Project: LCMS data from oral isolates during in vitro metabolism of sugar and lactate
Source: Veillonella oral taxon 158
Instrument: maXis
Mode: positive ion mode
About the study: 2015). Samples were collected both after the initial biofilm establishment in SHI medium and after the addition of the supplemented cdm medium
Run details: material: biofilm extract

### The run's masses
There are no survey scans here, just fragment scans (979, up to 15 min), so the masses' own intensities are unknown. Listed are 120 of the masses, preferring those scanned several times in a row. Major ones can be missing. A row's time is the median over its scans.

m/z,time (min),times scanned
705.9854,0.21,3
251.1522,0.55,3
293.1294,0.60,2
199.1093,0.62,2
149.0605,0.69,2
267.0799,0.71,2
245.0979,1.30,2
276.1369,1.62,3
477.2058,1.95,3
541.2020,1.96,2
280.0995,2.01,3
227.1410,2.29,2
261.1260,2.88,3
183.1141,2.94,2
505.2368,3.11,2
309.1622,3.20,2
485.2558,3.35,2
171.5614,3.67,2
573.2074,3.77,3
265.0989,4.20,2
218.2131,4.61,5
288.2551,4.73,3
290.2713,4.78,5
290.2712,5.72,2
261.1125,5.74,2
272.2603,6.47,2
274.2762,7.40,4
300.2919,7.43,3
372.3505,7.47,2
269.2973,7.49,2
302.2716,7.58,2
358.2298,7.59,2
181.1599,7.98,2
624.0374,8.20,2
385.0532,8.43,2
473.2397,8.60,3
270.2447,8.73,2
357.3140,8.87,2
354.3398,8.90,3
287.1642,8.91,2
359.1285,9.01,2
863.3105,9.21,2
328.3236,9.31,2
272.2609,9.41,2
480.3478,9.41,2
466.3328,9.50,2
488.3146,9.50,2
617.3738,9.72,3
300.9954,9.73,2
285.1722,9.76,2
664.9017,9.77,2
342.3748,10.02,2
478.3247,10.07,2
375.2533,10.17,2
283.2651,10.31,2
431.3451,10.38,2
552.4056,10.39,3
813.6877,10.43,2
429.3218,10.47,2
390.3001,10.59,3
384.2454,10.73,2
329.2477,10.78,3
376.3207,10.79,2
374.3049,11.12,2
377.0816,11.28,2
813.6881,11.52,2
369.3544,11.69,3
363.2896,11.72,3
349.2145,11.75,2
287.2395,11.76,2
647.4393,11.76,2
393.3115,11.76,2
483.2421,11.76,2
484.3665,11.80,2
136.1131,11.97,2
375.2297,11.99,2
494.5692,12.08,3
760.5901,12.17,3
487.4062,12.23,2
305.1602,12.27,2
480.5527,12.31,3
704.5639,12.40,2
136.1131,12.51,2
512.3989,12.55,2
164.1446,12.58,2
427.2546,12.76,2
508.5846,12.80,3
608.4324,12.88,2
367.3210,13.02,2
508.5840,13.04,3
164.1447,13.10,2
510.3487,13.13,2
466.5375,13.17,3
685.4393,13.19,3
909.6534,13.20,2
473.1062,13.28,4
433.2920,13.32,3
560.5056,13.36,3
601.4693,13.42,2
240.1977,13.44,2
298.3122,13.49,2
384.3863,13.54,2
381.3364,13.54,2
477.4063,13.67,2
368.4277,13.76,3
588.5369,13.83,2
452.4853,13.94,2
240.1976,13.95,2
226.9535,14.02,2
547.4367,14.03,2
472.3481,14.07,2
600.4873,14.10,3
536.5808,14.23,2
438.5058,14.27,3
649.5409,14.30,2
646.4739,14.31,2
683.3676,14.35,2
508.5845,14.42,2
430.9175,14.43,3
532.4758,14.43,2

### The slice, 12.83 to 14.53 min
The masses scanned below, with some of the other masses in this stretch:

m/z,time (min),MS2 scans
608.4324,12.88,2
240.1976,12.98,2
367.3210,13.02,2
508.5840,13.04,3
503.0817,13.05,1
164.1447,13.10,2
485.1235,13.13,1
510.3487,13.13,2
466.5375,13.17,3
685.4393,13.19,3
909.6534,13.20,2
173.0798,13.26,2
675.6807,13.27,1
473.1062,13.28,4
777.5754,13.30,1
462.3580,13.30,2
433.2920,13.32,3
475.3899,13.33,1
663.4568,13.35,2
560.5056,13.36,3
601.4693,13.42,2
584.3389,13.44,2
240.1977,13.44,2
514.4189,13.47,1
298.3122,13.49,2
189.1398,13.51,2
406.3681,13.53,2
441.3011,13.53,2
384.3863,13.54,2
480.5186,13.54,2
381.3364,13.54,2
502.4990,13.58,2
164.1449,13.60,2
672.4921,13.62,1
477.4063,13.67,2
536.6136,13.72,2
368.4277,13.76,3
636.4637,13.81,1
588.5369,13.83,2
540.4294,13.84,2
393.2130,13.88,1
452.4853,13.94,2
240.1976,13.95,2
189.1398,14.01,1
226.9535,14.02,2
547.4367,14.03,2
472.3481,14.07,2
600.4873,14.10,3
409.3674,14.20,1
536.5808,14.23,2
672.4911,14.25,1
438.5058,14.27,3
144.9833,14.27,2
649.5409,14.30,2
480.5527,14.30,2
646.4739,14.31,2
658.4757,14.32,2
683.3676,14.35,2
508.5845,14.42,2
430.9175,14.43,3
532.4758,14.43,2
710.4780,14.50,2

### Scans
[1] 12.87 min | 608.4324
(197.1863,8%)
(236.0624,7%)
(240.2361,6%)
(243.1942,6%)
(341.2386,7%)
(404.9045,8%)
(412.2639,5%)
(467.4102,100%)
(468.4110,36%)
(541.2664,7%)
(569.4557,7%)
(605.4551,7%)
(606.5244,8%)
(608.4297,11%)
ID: PE 26:0, C31H62NO8P, [M+H]+; phosphatidylethanolamine by its class-specific fragments. Only the total of carbons and double bonds is known.
Fragment ions:
- 608.4297 precursor
- 467.4102 C29H55O4+
- 243.1942 C14H27O3+

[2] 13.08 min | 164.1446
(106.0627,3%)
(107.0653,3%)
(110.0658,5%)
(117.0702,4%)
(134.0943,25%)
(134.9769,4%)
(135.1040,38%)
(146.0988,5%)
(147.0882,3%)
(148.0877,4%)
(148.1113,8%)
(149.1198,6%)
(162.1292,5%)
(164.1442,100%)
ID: C11H18N+; most likely C11H17N as [M+H]+. No structure assigned. A better scan would help confirm this.
Fragment ions:
- 164.1442 precursor
- 148.1113 C10H14N+
- 134.0943 C9H12N+

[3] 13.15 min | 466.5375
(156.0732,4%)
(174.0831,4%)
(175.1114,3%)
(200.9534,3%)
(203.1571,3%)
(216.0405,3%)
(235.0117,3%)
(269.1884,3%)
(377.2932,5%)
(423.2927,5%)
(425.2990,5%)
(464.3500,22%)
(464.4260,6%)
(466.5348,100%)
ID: Ion formula probably C32H68N+. A better scan would help confirm this.

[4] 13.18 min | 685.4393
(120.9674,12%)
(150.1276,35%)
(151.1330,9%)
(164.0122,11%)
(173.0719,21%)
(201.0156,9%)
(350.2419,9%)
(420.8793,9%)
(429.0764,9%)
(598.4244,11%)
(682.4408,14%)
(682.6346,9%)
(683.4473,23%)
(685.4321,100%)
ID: Ion formula C42H63NaO4P+; adduct and structure open. This ion alone may not settle the call.

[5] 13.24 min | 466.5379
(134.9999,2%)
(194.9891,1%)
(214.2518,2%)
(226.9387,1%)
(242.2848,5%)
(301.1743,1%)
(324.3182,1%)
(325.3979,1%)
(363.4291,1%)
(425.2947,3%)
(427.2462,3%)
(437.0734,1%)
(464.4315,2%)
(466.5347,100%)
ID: Ion formula probably C32H68N+.

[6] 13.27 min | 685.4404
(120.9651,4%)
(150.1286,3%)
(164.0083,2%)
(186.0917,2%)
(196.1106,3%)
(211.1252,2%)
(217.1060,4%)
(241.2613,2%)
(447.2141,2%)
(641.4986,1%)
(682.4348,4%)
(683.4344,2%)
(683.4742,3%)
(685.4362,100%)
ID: Ion formula probably C42H63NaO4P+. This ion alone may not settle the call.

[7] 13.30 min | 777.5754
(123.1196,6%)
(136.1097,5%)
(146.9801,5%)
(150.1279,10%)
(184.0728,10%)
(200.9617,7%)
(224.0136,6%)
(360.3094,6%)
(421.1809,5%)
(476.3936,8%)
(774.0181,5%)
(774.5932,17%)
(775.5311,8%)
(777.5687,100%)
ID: By mass alone: 150.1279 C10H16N+. No confident formula. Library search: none.

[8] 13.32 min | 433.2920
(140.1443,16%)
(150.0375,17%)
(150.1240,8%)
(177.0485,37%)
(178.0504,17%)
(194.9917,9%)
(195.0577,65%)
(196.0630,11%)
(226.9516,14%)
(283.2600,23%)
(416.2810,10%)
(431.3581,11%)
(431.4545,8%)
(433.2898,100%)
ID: C25H41N2O2S+; most likely C25H40N2O2S as [M+H]+. No structure assigned. Likely class: Benzothiazoles. A better scan would help confirm this.
Fragment ions:
- 433.2898 precursor
- 283.2600 C18H35O2+
- 195.0577 C9H11N2OS+
- 177.0485 C9H9N2S+
- 150.0375 C8H8NS+
- 140.1443 C9H18N+
Chance of each structure for C25H40N2O2S [M+H]+:
- CCCCCCCCCCCCCCCC(=O)OCCNc1nc2ccccc2s1 (in silico) (0.11)
- something else (0.89)

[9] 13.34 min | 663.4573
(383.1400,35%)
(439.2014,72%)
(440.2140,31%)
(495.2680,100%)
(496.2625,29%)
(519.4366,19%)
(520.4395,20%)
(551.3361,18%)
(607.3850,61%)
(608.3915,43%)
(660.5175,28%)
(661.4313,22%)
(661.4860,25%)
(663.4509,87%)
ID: C42H64O4P+; most likely C42H63O4P as [M+H]+. No structure assigned.

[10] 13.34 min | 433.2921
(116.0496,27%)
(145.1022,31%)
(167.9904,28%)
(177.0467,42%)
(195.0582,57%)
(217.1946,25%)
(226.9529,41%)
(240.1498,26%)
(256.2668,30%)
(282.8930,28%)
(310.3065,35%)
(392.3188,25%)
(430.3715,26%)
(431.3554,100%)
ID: Ion formula C25H41N2O2S+; adduct and structure open. A better scan would help confirm this.

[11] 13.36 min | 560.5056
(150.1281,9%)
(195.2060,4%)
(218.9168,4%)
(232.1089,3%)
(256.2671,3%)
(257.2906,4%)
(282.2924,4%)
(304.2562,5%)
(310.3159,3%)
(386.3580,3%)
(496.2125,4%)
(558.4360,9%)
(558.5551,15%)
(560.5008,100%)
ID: Ion formula C34H67NNaO3+; adduct and structure open. This ion alone may not settle the call.

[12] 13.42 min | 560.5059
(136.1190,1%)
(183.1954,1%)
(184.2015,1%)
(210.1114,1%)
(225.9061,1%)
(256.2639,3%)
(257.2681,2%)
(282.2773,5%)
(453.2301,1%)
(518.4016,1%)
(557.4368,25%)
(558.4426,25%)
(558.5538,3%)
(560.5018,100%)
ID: Ion formula C34H67NNaO3+; adduct and structure open. This ion alone may not settle the call.

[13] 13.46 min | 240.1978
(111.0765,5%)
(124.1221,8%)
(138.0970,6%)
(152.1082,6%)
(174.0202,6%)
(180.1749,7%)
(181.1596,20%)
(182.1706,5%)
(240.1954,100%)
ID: Ion formula probably C14H26NO2+. A better scan would help confirm this.
Fragment ions:
- 240.1954 precursor
- 181.1596 C12H21O+
- 180.1749 C12H22N+
- 152.1082 C9H14NO+

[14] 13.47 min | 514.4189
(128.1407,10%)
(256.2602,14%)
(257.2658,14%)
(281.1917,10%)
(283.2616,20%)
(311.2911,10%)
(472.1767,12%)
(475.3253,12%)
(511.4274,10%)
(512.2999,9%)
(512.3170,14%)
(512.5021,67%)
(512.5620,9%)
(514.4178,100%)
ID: No confident formula. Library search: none.

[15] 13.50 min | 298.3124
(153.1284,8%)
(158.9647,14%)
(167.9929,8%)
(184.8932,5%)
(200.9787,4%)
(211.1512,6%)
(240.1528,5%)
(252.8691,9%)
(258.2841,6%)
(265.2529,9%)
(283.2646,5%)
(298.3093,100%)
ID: Ion formula probably C19H40NO+.

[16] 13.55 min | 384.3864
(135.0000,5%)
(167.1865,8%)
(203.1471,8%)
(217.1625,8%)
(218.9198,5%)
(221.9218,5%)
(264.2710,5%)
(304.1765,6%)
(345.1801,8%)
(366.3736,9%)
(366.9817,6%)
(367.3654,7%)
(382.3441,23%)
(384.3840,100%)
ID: Ion formula probably C24H50NO2+. A better scan would help confirm this.

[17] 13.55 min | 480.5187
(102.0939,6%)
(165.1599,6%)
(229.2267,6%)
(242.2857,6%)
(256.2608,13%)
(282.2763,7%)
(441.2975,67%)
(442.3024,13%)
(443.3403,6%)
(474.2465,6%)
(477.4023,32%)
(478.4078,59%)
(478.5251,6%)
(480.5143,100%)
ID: Ion formula probably C32H66NO+. A better scan would help confirm this.

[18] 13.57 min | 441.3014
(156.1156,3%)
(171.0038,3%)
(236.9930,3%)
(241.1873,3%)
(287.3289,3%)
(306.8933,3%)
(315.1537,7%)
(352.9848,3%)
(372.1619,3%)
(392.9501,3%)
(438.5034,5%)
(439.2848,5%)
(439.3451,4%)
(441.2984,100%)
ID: Ion formula probably C26H42NaO4+. This ion alone may not settle the call.

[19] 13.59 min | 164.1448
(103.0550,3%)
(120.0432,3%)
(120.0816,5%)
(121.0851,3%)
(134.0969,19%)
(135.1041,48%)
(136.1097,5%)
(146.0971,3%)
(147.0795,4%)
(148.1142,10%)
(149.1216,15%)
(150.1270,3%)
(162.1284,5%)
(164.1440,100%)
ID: C11H18N+; most likely C11H17N as [M+H]+. No structure assigned. A better scan would help confirm this.
Fragment ions:
- 164.1440 precursor
- 134.0969 C9H12N+
- 120.0816 C8H10N+

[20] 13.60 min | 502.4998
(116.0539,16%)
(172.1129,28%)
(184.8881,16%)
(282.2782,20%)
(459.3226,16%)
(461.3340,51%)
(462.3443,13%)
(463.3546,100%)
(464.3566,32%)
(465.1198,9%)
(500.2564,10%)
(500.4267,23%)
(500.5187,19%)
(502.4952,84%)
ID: Ion formula probably C32H65NNaO+. This ion alone may not settle the call. Some main peaks are unassigned, so the spectrum may be mixed.

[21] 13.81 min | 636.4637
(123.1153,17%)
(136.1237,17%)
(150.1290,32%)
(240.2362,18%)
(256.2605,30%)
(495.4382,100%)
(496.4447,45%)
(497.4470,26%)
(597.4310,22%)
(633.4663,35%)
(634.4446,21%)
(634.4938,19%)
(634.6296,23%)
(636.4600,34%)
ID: [M+H]+ of PE 28:0, C33H66NO8P (rule-based lipid annotation). Only the total of carbons and double bonds is known.
Fragment ions:
- 636.4600 precursor
- 495.4382 C31H59O4+
- 256.2605 C16H34NO+
- 150.1290 C10H16N+
- 123.1153 C9H15+

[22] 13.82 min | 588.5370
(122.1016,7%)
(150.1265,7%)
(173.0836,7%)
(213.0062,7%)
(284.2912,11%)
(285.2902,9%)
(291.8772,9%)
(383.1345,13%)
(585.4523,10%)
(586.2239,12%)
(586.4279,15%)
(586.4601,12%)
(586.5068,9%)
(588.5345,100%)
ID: Ion formula probably C36H71NNaO3+. This ion alone may not settle the call.

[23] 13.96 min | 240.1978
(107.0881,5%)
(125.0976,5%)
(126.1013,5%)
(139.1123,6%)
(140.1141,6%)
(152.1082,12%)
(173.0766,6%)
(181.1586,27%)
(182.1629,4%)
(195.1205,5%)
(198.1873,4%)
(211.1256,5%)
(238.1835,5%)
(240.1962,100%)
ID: Ion formula probably C14H26NO2+. A better scan would help confirm this.

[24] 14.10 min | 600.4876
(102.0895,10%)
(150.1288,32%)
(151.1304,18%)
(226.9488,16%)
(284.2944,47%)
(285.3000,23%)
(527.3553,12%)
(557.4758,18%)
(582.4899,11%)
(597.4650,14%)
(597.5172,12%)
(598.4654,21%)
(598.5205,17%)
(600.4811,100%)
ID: Mass differences fit HNCO to 557.4758. By mass alone: 150.1288 C10H16N+. Tentative formulas, best first: C34H66NO7+ 0.22. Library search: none.

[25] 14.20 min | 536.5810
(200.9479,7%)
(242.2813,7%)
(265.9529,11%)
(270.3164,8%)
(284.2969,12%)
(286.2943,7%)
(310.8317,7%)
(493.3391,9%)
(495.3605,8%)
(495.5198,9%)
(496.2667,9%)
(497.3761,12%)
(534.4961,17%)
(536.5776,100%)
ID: Ion formula probably C36H74NO+. A better scan would help confirm this.

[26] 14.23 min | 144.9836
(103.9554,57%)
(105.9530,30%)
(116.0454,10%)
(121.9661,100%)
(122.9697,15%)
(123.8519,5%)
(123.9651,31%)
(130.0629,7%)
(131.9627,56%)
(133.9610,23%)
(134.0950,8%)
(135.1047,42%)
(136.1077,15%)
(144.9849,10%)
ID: Reads as inorganic or metal-containing ion.

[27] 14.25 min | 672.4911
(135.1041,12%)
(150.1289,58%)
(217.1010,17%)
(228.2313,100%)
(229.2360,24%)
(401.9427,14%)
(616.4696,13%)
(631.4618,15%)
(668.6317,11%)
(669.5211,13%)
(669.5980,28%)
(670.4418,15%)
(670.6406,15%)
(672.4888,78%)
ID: By mass alone: 150.1289 C10H16N+. No confident formula. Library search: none.

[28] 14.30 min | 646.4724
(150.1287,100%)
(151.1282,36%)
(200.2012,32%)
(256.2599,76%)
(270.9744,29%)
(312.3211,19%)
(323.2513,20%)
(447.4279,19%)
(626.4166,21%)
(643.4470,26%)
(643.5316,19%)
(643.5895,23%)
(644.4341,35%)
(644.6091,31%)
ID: By mass alone: 150.1287 C10H16N+. No confident formula. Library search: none.

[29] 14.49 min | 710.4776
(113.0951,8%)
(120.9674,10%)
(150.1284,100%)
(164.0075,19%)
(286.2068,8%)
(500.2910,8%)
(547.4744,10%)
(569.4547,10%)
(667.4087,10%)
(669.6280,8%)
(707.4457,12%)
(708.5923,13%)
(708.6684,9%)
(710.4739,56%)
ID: A weak lead: PE 32:2, C37H70NO8P, [M+Na]+.
Fragment ions:
- 710.4739 precursor
- 164.0075 C2H8NNaO4P+
- 150.1284 C10H16N+
- 120.9674 C2H2O4P+
- 113.0951 C7H13O+

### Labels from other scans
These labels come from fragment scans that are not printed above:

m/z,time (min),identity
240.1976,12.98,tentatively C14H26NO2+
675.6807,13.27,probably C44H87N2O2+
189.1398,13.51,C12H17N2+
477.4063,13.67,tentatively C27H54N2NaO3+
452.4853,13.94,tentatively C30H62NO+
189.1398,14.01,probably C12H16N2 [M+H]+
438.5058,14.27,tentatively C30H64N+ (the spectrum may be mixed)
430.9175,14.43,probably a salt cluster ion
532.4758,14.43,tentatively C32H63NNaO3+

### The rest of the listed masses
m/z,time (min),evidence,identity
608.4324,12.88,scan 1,"PE 26:0, C31H62NO8P [M+H]+"
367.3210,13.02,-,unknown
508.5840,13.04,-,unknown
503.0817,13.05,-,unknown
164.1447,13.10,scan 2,probably C11H17N [M+H]+
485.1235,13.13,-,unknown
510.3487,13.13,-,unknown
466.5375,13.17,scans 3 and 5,tentatively C32H68N+
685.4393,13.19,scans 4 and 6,probably C42H63NaO4P+
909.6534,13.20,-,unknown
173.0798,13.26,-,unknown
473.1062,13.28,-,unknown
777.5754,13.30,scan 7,unknown
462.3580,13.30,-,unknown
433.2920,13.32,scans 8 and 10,probably C25H40N2O2S [M+H]+
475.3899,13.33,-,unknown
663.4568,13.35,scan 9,probably C42H63O4P [M+H]+
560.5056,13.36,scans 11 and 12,probably C34H67NNaO3+
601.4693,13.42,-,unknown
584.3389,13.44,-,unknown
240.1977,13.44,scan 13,tentatively C14H26NO2+
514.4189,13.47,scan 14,unknown
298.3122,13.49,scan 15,tentatively C19H40NO+
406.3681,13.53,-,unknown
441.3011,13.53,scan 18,tentatively C26H42NaO4+
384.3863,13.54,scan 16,tentatively C24H50NO2+
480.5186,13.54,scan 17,tentatively C32H66NO+
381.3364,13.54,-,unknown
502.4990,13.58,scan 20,tentatively C32H65NNaO+ (the spectrum may be mixed)
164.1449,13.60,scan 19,probably C11H17N [M+H]+
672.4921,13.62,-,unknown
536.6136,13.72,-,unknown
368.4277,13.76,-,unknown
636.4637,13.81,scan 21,"PE 28:0, C33H66NO8P [M+H]+"
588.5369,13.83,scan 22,tentatively C36H71NNaO3+
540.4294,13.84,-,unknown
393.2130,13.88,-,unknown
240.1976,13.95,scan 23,tentatively C14H26NO2+
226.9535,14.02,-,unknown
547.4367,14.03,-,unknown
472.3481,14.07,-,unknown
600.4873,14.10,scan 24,unknown
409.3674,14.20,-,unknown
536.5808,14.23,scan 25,tentatively C36H74NO+
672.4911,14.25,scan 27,unknown
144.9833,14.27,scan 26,probably an inorganic or metal-containing ion
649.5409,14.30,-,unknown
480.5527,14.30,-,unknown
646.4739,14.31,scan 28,unknown
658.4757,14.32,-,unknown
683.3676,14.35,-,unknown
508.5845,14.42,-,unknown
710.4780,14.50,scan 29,"tentatively PE 32:2, C37H70NO8P [M+Na]+"